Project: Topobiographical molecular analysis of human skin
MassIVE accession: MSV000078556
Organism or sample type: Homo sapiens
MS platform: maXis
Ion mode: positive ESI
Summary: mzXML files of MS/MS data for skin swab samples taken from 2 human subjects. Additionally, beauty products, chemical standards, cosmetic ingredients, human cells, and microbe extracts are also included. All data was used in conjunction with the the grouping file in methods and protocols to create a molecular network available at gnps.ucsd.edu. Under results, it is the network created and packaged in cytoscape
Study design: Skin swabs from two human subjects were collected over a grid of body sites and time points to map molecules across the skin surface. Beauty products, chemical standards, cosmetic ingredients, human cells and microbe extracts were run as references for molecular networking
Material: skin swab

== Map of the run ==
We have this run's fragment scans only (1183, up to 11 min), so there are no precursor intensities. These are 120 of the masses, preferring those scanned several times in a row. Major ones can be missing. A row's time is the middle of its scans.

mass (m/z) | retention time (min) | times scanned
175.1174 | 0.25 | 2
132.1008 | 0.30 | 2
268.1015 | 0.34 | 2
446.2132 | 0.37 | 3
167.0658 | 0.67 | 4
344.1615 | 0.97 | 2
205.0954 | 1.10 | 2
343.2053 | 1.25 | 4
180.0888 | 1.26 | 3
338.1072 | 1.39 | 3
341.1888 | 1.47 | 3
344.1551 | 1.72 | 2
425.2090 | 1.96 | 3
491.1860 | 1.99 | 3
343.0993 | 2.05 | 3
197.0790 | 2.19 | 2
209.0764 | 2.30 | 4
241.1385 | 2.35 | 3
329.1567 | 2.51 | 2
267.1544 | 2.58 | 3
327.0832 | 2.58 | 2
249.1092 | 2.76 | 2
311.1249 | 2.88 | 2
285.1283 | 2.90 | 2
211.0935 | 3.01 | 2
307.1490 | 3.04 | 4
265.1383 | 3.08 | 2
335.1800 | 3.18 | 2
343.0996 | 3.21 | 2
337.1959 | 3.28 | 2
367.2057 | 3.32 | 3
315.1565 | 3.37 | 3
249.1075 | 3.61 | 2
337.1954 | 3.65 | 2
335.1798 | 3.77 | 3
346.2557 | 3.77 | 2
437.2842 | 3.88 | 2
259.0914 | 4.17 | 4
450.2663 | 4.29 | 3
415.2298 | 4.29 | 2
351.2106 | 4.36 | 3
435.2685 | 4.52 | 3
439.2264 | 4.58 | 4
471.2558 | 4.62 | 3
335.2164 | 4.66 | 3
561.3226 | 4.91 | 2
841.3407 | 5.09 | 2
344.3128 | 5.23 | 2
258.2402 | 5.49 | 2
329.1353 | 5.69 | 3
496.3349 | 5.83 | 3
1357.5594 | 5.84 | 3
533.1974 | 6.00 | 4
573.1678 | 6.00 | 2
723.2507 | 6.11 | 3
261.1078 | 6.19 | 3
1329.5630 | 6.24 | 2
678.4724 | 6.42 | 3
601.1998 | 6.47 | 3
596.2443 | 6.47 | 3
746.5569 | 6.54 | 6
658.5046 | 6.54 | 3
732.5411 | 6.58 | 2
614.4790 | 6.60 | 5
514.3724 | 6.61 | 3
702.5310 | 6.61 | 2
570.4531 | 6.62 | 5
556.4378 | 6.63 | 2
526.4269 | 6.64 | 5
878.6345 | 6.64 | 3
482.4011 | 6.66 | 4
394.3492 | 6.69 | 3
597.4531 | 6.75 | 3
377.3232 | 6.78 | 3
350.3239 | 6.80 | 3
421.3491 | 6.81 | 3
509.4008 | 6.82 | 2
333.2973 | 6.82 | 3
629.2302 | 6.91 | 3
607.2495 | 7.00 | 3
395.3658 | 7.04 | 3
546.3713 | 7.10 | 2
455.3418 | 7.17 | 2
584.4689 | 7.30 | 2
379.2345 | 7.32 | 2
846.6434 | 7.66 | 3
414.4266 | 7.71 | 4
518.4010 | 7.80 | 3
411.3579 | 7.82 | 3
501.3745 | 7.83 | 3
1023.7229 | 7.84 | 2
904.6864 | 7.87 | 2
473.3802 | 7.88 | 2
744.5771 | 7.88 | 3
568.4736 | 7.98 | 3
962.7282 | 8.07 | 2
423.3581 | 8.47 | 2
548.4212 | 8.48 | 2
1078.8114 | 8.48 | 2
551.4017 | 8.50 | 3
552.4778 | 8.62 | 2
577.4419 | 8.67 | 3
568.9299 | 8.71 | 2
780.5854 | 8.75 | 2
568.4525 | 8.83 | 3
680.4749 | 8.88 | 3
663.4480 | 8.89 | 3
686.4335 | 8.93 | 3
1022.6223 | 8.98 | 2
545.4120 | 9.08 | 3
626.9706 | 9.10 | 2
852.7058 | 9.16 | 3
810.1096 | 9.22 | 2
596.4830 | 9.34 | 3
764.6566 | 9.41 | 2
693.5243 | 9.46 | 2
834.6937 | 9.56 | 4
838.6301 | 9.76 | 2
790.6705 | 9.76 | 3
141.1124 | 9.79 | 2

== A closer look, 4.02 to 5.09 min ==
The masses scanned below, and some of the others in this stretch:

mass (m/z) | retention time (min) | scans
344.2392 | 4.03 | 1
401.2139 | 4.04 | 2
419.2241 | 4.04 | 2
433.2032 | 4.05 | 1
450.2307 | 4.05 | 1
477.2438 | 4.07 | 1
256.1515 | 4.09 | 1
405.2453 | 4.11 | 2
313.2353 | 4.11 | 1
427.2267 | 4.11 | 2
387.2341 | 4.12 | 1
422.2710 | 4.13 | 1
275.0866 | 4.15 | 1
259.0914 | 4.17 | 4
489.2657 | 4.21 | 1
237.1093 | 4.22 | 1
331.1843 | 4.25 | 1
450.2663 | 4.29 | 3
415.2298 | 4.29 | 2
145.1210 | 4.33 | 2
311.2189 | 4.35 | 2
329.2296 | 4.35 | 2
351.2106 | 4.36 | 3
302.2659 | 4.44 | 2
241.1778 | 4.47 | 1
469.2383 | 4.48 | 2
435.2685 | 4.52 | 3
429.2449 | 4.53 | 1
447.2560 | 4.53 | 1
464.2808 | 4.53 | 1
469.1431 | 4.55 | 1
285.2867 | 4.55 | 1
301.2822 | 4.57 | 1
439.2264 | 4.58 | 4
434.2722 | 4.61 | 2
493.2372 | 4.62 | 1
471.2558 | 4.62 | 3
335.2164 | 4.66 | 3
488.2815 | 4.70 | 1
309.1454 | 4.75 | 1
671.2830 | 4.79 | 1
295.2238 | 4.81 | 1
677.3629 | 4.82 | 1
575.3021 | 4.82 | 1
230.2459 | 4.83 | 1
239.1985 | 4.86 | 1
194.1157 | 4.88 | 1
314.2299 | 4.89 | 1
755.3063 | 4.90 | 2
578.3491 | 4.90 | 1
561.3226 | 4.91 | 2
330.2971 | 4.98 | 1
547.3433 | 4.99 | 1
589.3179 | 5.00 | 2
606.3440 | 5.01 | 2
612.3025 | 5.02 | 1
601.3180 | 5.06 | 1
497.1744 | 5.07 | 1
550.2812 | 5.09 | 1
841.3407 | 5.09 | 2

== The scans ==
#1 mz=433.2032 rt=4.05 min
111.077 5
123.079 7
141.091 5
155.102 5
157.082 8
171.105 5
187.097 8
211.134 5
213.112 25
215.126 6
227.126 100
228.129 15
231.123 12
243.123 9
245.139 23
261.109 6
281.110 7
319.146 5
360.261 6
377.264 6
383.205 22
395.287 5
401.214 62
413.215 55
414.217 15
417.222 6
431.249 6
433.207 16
Best ion formula, uncertain: C20H33O10+. This scan alone may not settle the call.

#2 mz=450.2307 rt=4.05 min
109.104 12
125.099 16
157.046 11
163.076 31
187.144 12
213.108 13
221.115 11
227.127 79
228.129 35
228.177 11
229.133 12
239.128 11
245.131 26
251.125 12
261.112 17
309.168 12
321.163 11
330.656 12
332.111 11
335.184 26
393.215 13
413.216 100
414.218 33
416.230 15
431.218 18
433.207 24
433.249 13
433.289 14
Best ion formula, uncertain: C20H36NO10+. This scan alone may not settle the call.

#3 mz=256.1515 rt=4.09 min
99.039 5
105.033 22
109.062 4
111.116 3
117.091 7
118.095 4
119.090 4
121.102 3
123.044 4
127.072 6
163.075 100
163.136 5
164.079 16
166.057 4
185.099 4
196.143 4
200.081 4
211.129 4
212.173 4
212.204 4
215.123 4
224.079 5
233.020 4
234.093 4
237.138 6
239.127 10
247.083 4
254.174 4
C13H22NO4+; most likely C13H18O4 as [M+NH4]+. No structure assigned. This scan alone may not settle the call.
Peak assignments:
- 105.033: C7H5O+
- 109.062: C7H9O+ (loss of C6H13NO3)
- 117.091: C6H13O2+ (loss of C7H9NO2)
- 123.044: C7H7O2+ (loss of C6H15NO2)
- 163.075: C10H11O2+
- 239.127: C13H19O4+ (loss of NH3)

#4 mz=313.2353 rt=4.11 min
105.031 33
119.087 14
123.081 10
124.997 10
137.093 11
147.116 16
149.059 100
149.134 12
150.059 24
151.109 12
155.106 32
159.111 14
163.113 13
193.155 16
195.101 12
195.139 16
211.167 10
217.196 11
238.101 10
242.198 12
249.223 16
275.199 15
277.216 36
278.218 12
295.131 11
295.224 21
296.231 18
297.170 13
Best ion formula, uncertain: C18H33O4+. This scan alone may not settle the call.

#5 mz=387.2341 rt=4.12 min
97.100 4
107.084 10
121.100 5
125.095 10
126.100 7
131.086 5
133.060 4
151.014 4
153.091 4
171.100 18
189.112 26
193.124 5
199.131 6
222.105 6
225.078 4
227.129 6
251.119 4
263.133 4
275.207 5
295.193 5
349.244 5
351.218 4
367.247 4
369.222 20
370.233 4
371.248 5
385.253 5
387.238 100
Best ion formula, uncertain: C20H35O7+. Another ion of the same compound would help confirm this.
Peak assignments:
- 97.100: C7H13+
- 107.084: C8H11+
- 121.100: C9H13+
- 125.095: C8H13O+
- 131.086: C10H11+
- 153.091: C9H13O2+
- 171.100: C9H15O3+
- 189.112: C9H17O4+ (loss of C11H18O3)
- 199.131: C11H19O3+ (loss of C9H16O4)
- 227.129: C12H19O4+ (loss of C8H16O3)
- 351.218: C20H31O5+ (loss of 2 H2O)
- 369.222: C20H33O6+ (loss of H2O)
- 387.238: C20H35O7+ precursor

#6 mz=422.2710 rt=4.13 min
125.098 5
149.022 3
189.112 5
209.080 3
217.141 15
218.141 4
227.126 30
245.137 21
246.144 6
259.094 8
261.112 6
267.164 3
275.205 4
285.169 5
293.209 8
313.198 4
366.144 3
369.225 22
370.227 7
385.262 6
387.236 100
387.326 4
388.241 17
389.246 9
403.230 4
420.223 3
Best ion formula, uncertain: C21H38F2NO5+. This scan alone may not settle the call.
Candidates for C21H34F2O5 [M+NH4]+, with the chance of each:
- cobiprostone, CCC(C)CC(F)(F)C1(O)CCC2C(CC(=O)C2CCCCCCC(=O)O)O1 0.30
- none of these 0.70
Peak assignments:
- 189.112: C9H17O4+
- 245.137: C12H21O5+ (loss of C9H17F2N)
- 261.112: C12H18FO5+ (loss of C9H20FN)
- 285.169: C15H25O5+ (loss of C6H13F2N)
- 369.225: C21H31F2O3+ (loss of 2 H2O + NH3)
- 387.236: C21H33F2O4+ (loss of H2O + NH3)

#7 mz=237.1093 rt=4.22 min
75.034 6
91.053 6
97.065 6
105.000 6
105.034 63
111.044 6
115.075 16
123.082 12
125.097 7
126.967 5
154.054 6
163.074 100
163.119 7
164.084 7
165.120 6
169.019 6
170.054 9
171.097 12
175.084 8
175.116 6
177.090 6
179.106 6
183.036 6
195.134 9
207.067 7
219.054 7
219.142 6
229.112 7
C13H17O4+; most likely C13H16O4 as [M+H]+. No structure assigned. Class: Benzene and substituted derivatives. This scan alone may not settle the call.
Candidates for C13H16O4 [M+H]+, with the chance of each:
- 3-propanoyloxypropyl benzoate, CCC(=O)OCCCOC(=O)c1ccccc1 0.09
- CC(=O)COCC(C)OC(=O)c1ccccc1 (in silico) 0.04
- none of these 0.87
Peak assignments:
- 91.053: C7H7+ (loss of C6H10O4)
- 97.065: C6H9O+ (loss of C7H8O3)
- 105.034: C7H5O+ (loss of C6H12O3)
- 111.044: C6H7O2+ (loss of C7H10O2)
- 115.075: C6H11O2+ (loss of C7H6O2)
- 125.097: C8H13O+ (loss of C5H4O3)
- 163.074: C10H11O2+ (loss of C3H6O2)
- 177.090: C11H13O2+ (loss of C2H4O2)
- 179.106: C11H15O2+ (loss of C2H2O2)

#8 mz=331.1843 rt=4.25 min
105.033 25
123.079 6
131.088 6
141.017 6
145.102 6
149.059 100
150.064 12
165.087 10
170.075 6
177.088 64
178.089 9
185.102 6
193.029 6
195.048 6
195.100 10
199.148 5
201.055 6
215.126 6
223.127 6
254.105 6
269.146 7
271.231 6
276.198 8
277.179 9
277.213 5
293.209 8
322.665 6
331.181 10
Best ion formula, uncertain: C18H28NaO4+. This scan alone may not settle the call.
Peak assignments:
- 105.033: C7H5O+
- 123.079: C8H11O+
- 145.102: C11H13+ (loss of C7H15NaO4)
- 149.059: C9H9O2+ (loss of C9H19NaO2)
- 165.087: C8H14NaO2+ (loss of C10H14O2)
- 177.088: C9H14NaO2+ (loss of C9H14O2)
- 199.148: C15H19+
- 223.127: C11H20NaO3+ (loss of C7H8O)

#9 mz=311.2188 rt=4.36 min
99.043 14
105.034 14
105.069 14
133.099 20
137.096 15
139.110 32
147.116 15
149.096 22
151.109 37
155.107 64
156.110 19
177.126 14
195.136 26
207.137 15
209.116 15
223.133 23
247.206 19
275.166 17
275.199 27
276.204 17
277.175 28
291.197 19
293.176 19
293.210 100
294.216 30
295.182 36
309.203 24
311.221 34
Best ion formula, uncertain: C18H31O4+. This scan alone may not settle the call.
Peak assignments:
- 99.043: C5H7O2+
- 105.034: C7H5O+
- 105.069: C8H9+
- 133.099: C10H13+ (loss of C8H18O4)
- 137.096: C9H13O+ (loss of C9H18O3)
- 139.110: C9H15O+ (loss of C9H16O3)
- 147.116: C11H15+ (loss of C7H16O4)
- 149.096: C10H13O+ (loss of C8H18O3)
- 151.109: C10H15O+ (loss of C8H16O3)
- 155.107: C9H15O2+ (loss of C9H16O2)
- 177.126: C12H17O+ (loss of C6H14O3)
- 195.136: C12H19O2+ (loss of C6H12O2)
- 207.137: C13H19O2+ (loss of C5H12O2)
- 209.116: C12H17O3+ (loss of C6H14O)
- 223.133: C13H19O3+ (loss of C5H12O)
- 247.206: C17H27O+ (loss of CH2O2 + H2O)
- 275.199: C18H27O2+ (loss of 2 H2O)
- 293.210: C18H29O3+ (loss of H2O)
- 311.221: C18H31O4+ precursor

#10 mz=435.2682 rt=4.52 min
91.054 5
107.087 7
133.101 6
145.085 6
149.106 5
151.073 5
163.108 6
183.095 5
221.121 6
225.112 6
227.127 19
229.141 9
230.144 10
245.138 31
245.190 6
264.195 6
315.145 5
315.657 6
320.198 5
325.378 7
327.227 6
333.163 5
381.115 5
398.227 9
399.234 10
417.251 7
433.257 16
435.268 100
Best ion formula, uncertain: C23H40NaO6+. Another ion of the same compound would help confirm this.

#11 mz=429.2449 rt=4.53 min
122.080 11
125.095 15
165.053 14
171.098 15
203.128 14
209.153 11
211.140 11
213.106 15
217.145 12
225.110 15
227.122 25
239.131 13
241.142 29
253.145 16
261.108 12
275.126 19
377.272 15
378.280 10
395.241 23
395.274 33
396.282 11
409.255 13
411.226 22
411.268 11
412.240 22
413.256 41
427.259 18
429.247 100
Best ion formula, uncertain: C22H37O8+. Another ion of the same compound would help confirm this.

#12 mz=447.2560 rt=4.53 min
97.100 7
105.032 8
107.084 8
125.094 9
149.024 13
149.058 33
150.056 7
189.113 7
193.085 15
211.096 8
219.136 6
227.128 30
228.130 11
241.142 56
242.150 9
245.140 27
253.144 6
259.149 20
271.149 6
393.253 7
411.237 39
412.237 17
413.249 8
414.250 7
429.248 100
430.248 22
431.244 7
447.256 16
Best ion formula, uncertain: C22H39O9+.
Peak assignments:
- 97.100: C7H13+
- 105.032: C7H5O+
- 107.084: C8H11+
- 125.094: C8H13O+
- 149.024: C8H5O3+
- 149.058: C9H9O2+
- 189.113: C9H17O4+
- 193.085: C11H13O3+
- 211.096: C11H15O4+
- 219.136: C14H19O2+
- 227.128: C12H19O4+
- 241.142: C13H21O4+
- 245.140: C12H21O5+
- 253.144: C14H21O4+ (loss of C8H18O5)
- 271.149: C14H23O5+ (loss of C8H16O4)
- 411.237: C22H35O7+ (loss of 2 H2O)
- 429.248: C22H37O8+ (loss of H2O)
- 447.256: C22H39O9+ precursor

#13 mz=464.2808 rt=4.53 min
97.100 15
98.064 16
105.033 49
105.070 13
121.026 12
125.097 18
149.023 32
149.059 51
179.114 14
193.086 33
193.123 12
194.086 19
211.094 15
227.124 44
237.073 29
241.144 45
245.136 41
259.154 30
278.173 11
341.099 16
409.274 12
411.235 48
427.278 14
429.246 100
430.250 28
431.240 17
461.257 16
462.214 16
Best ion formula, uncertain: C22H42NO9+. Another ion of the same compound would help confirm this.
Peak assignments:
- 97.100: C7H13+
- 105.033: C7H5O+
- 105.070: C8H9+
- 125.097: C8H13O+
- 149.023: C8H5O3+
- 149.059: C9H9O2+
- 193.086: C11H13O3+
- 193.123: C12H17O2+
- 211.094: C11H15O4+
- 227.124: C12H19O4+
- 237.073: C12H13O5+
- 241.144: C13H21O4+
- 245.136: C12H21O5+
- 259.154: C13H23O5+
- 409.274: C20H41O8+ (loss of C2HNO)
- 411.235: C22H35O7+ (loss of 2 H2O + NH3)
- 429.246: C22H37O8+ (loss of H2O + NH3)

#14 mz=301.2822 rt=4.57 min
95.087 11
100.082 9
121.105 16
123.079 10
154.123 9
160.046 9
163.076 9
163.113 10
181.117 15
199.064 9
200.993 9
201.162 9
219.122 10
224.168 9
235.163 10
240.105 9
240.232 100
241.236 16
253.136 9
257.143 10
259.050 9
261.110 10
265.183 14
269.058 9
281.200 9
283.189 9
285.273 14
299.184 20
Ion formula C17H37N2O2+; adduct and structure open. This scan alone may not settle the call.

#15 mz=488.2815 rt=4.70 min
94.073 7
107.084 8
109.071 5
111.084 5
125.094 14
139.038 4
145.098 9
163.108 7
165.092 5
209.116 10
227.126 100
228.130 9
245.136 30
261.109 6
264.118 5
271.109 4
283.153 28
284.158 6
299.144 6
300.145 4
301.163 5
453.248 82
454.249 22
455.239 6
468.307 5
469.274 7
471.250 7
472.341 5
Best ion formula, uncertain: C24H42NO9+.
Peak assignments:
- 107.084: C8H11+
- 125.094: C8H13O+
- 139.038: C7H7O3+
- 145.098: C11H13+
- 165.092: C10H13O2+
- 209.116: C12H17O3+
- 227.126: C12H19O4+
- 245.136: C12H21O5+
- 261.109: C15H17O4+
- 283.153: C15H23O5+
- 300.145: C14H22NO6+ (loss of C10H20O3)
- 301.163: C15H25O6+ (loss of C9H17NO3)
- 453.248: C24H37O8+ (loss of H2O + NH3)

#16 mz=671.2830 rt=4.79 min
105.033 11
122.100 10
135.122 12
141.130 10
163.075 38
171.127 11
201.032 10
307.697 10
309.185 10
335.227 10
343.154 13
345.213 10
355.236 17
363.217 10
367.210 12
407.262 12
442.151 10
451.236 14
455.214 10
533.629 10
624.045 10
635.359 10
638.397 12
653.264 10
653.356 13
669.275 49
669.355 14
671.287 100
Best ion formula, uncertain: C30H48NaO15+. Another ion of the same compound would help confirm this.

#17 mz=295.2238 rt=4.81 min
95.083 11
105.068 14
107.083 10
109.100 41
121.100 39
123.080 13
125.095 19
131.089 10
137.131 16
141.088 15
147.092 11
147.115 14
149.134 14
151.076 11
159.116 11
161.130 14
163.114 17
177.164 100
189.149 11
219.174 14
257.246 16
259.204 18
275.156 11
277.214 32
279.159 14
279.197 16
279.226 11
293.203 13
Best ion formula, uncertain: C18H31O3+.
Peak assignments:
- 95.083: C7H11+
- 105.068: C8H9+ (loss of C10H22O3)
- 107.083: C8H11+ (loss of C10H20O3)
- 109.100: C8H13+ (loss of C10H18O3)
- 121.100: C9H13+ (loss of C9H18O3)
- 123.080: C8H11O+ (loss of C10H20O2)
- 125.095: C8H13O+ (loss of C10H18O2)
- 137.131: C10H17+ (loss of C8H14O3)
- 147.115: C11H15+ (loss of C7H16O3)
- 151.076: C9H11O2+ (loss of C9H20O)
- 159.116: C12H15+
- 161.130: C12H17+ (loss of C6H14O3)
- 177.164: C13H21+ (loss of C5H10O3)
- 189.149: C10H21O3+ (loss of C8H10)
- 219.174: C15H23O+ (loss of C3H8O2)
- 259.204: C18H27O+ (loss of 2 H2O)
- 277.214: C18H29O2+ (loss of H2O)

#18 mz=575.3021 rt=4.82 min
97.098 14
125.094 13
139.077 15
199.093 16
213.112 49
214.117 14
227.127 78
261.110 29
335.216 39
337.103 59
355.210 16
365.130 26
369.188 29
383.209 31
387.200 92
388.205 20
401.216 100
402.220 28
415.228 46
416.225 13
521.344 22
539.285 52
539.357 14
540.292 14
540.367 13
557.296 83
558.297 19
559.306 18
Best ion formula, uncertain: C28H47O12+.
Peak assignments:
- 125.094: C8H13O+
- 199.093: C10H15O4+
- 213.112: C11H17O4+
- 227.127: C12H19O4+
- 261.110: C15H17O4+
- 335.216: C20H31O4+
- 355.210: C19H31O6+
- 369.188: C19H29O7+
- 387.200: C19H31O8+ (loss of C9H16O4)
- 401.216: C20H33O8+ (loss of C8H14O4)
- 415.228: C21H35O8+ (loss of C7H12O4)
- 539.285: C28H43O10+ (loss of 2 H2O)
- 557.296: C28H45O11+ (loss of H2O)

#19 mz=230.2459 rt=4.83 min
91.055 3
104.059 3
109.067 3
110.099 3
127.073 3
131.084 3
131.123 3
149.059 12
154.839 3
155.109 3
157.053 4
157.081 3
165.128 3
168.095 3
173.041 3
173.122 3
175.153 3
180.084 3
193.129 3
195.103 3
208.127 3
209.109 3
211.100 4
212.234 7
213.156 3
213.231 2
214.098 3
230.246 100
Best ion formula, uncertain: C14H32NO+. This scan alone may not settle the call.

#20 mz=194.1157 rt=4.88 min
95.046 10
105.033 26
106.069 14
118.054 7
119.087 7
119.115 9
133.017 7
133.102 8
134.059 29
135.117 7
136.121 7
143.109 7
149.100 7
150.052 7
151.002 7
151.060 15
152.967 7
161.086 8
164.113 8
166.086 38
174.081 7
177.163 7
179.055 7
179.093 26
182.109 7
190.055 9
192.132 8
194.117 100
Best ion formula, uncertain: C11H16NO2+.

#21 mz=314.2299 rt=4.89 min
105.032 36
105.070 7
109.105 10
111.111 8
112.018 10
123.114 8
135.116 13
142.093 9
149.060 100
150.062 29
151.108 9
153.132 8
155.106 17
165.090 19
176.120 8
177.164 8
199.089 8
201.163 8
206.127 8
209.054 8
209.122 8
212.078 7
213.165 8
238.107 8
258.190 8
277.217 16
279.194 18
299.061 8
Best ion formula, uncertain: C17H32NO4+. This scan alone may not settle the call.
Peak assignments:
- 105.032: C7H5O+
- 105.070: C8H9+
- 135.116: C10H15+ (loss of C7H17NO4)
- 149.060: C9H9O2+
- 155.106: C9H15O2+ (loss of C8H17NO2)
- 165.090: C10H13O2+
- 177.164: C13H21+ (loss of C4H11NO4)
- 201.163: C15H21+
- 213.165: C16H21+
- 279.194: C17H27O3+ (loss of H2O + NH3)

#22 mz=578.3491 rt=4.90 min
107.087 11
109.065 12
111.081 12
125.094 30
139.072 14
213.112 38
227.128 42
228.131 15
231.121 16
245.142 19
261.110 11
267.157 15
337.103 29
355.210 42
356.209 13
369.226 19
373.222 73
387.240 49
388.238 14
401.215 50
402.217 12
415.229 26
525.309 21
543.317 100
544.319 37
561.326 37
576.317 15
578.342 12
Best ion formula, uncertain: C28H52NO11+. This scan alone may not settle the call.
Peak assignments:
- 107.087: C8H11+
- 109.065: C7H9O+
- 111.081: C7H11O+
- 125.094: C8H13O+
- 213.112: C11H17O4+
- 227.128: C12H19O4+
- 231.121: C11H19O5+
- 261.110: C15H17O4+
- 267.157: C15H23O4+
- 355.210: C19H31O6+
- 356.209: C18H30NO6+
- 369.226: C20H33O6+
- 373.222: C19H33O7+
- 387.240: C20H35O7+ (loss of C8H17NO4)
- 401.215: C20H33O8+ (loss of C8H19NO3)
- 415.229: C21H35O8+ (loss of C7H17NO3)
- 543.317: C28H47O10+ (loss of H2O + NH3)
- 561.326: C28H49O11+ (loss of NH3)

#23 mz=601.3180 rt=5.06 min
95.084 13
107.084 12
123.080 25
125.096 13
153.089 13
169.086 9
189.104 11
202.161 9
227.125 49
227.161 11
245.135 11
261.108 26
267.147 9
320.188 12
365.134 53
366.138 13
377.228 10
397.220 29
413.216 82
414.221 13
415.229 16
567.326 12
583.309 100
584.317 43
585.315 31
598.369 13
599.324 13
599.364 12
Best ion formula, uncertain: C30H49O12+.
Peak assignments:
- 95.084: C7H11+
- 107.084: C8H11+
- 123.080: C8H11O+
- 125.096: C8H13O+
- 153.089: C9H13O2+
- 169.086: C9H13O3+
- 227.125: C12H19O4+
- 227.161: C13H23O3+
- 245.135: C12H21O5+
- 261.108: C15H17O4+
- 377.228: C22H33O5+
- 397.220: C21H33O7+
- 413.216: C21H33O8+ (loss of C9H16O4)
- 415.229: C21H35O8+ (loss of C9H14O4)
- 583.309: C30H47O11+ (loss of H2O)

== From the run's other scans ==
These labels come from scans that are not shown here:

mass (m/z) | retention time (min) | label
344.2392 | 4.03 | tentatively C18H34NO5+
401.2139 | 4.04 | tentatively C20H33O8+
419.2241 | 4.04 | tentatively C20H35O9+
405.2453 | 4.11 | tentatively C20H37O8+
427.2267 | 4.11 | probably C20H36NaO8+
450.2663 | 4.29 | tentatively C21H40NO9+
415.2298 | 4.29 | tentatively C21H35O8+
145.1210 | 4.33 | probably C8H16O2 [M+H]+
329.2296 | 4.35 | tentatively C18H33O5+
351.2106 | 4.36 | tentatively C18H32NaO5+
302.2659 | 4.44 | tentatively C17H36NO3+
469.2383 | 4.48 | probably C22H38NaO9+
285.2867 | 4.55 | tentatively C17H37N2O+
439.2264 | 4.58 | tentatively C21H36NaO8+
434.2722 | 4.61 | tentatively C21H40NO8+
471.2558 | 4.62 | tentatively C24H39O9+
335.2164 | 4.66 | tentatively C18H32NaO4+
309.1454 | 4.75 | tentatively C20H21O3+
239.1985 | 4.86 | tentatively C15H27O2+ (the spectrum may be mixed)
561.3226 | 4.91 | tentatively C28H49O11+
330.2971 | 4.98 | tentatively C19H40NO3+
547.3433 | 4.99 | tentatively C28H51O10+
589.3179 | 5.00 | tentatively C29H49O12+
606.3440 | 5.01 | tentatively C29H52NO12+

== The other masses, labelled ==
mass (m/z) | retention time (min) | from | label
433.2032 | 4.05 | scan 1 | tentatively C20H33O10+
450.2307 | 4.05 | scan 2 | tentatively C20H36NO10+
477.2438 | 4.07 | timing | probably [2M+H]+ of the molecule that gives 256.1515 (C13H18O4)
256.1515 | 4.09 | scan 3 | probably C13H18O4 [M+NH4]+
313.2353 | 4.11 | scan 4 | tentatively C18H33O4+
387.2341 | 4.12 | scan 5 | tentatively C20H35O7+
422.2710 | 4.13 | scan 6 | tentatively C21H38F2NO5+
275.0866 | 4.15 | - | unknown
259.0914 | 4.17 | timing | probably [M+Na]+ of the molecule that gives 237.1093 (C13H16O4)
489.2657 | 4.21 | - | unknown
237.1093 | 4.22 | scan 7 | probably C13H16O4 [M+H]+
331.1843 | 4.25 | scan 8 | tentatively C18H28NaO4+
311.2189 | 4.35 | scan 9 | tentatively C18H31O4+
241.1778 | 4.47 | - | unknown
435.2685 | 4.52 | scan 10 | tentatively C23H40NaO6+
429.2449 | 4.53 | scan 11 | tentatively C22H37O8+
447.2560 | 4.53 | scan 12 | tentatively C22H39O9+
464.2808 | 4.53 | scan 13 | tentatively C22H42NO9+
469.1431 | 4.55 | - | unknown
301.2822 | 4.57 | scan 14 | probably C17H37N2O2+
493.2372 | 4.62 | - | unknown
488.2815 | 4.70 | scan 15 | tentatively C24H42NO9+
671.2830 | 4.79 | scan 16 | tentatively C30H48NaO15+
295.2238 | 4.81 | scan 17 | tentatively C18H31O3+
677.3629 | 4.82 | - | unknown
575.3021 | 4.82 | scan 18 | tentatively C28H47O12+
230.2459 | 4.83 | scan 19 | tentatively C14H32NO+
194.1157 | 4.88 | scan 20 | tentatively C11H16NO2+
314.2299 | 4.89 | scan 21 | tentatively C17H32NO4+
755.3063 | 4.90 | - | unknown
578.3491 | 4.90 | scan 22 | tentatively C28H52NO11+
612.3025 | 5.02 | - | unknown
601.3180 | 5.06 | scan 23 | tentatively C30H49O12+
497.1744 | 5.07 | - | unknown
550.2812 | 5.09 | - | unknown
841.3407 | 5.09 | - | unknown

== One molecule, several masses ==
- At 4.09 min, 2 masses probably come from one molecule, C13H18O4: 256.1515 [M+NH4]+ and 477.2438 [2M+H]+.
- At 4.22 min, 2 masses probably come from one molecule, C13H16O4: 237.1093 [M+H]+ and 259.0914 [M+Na]+.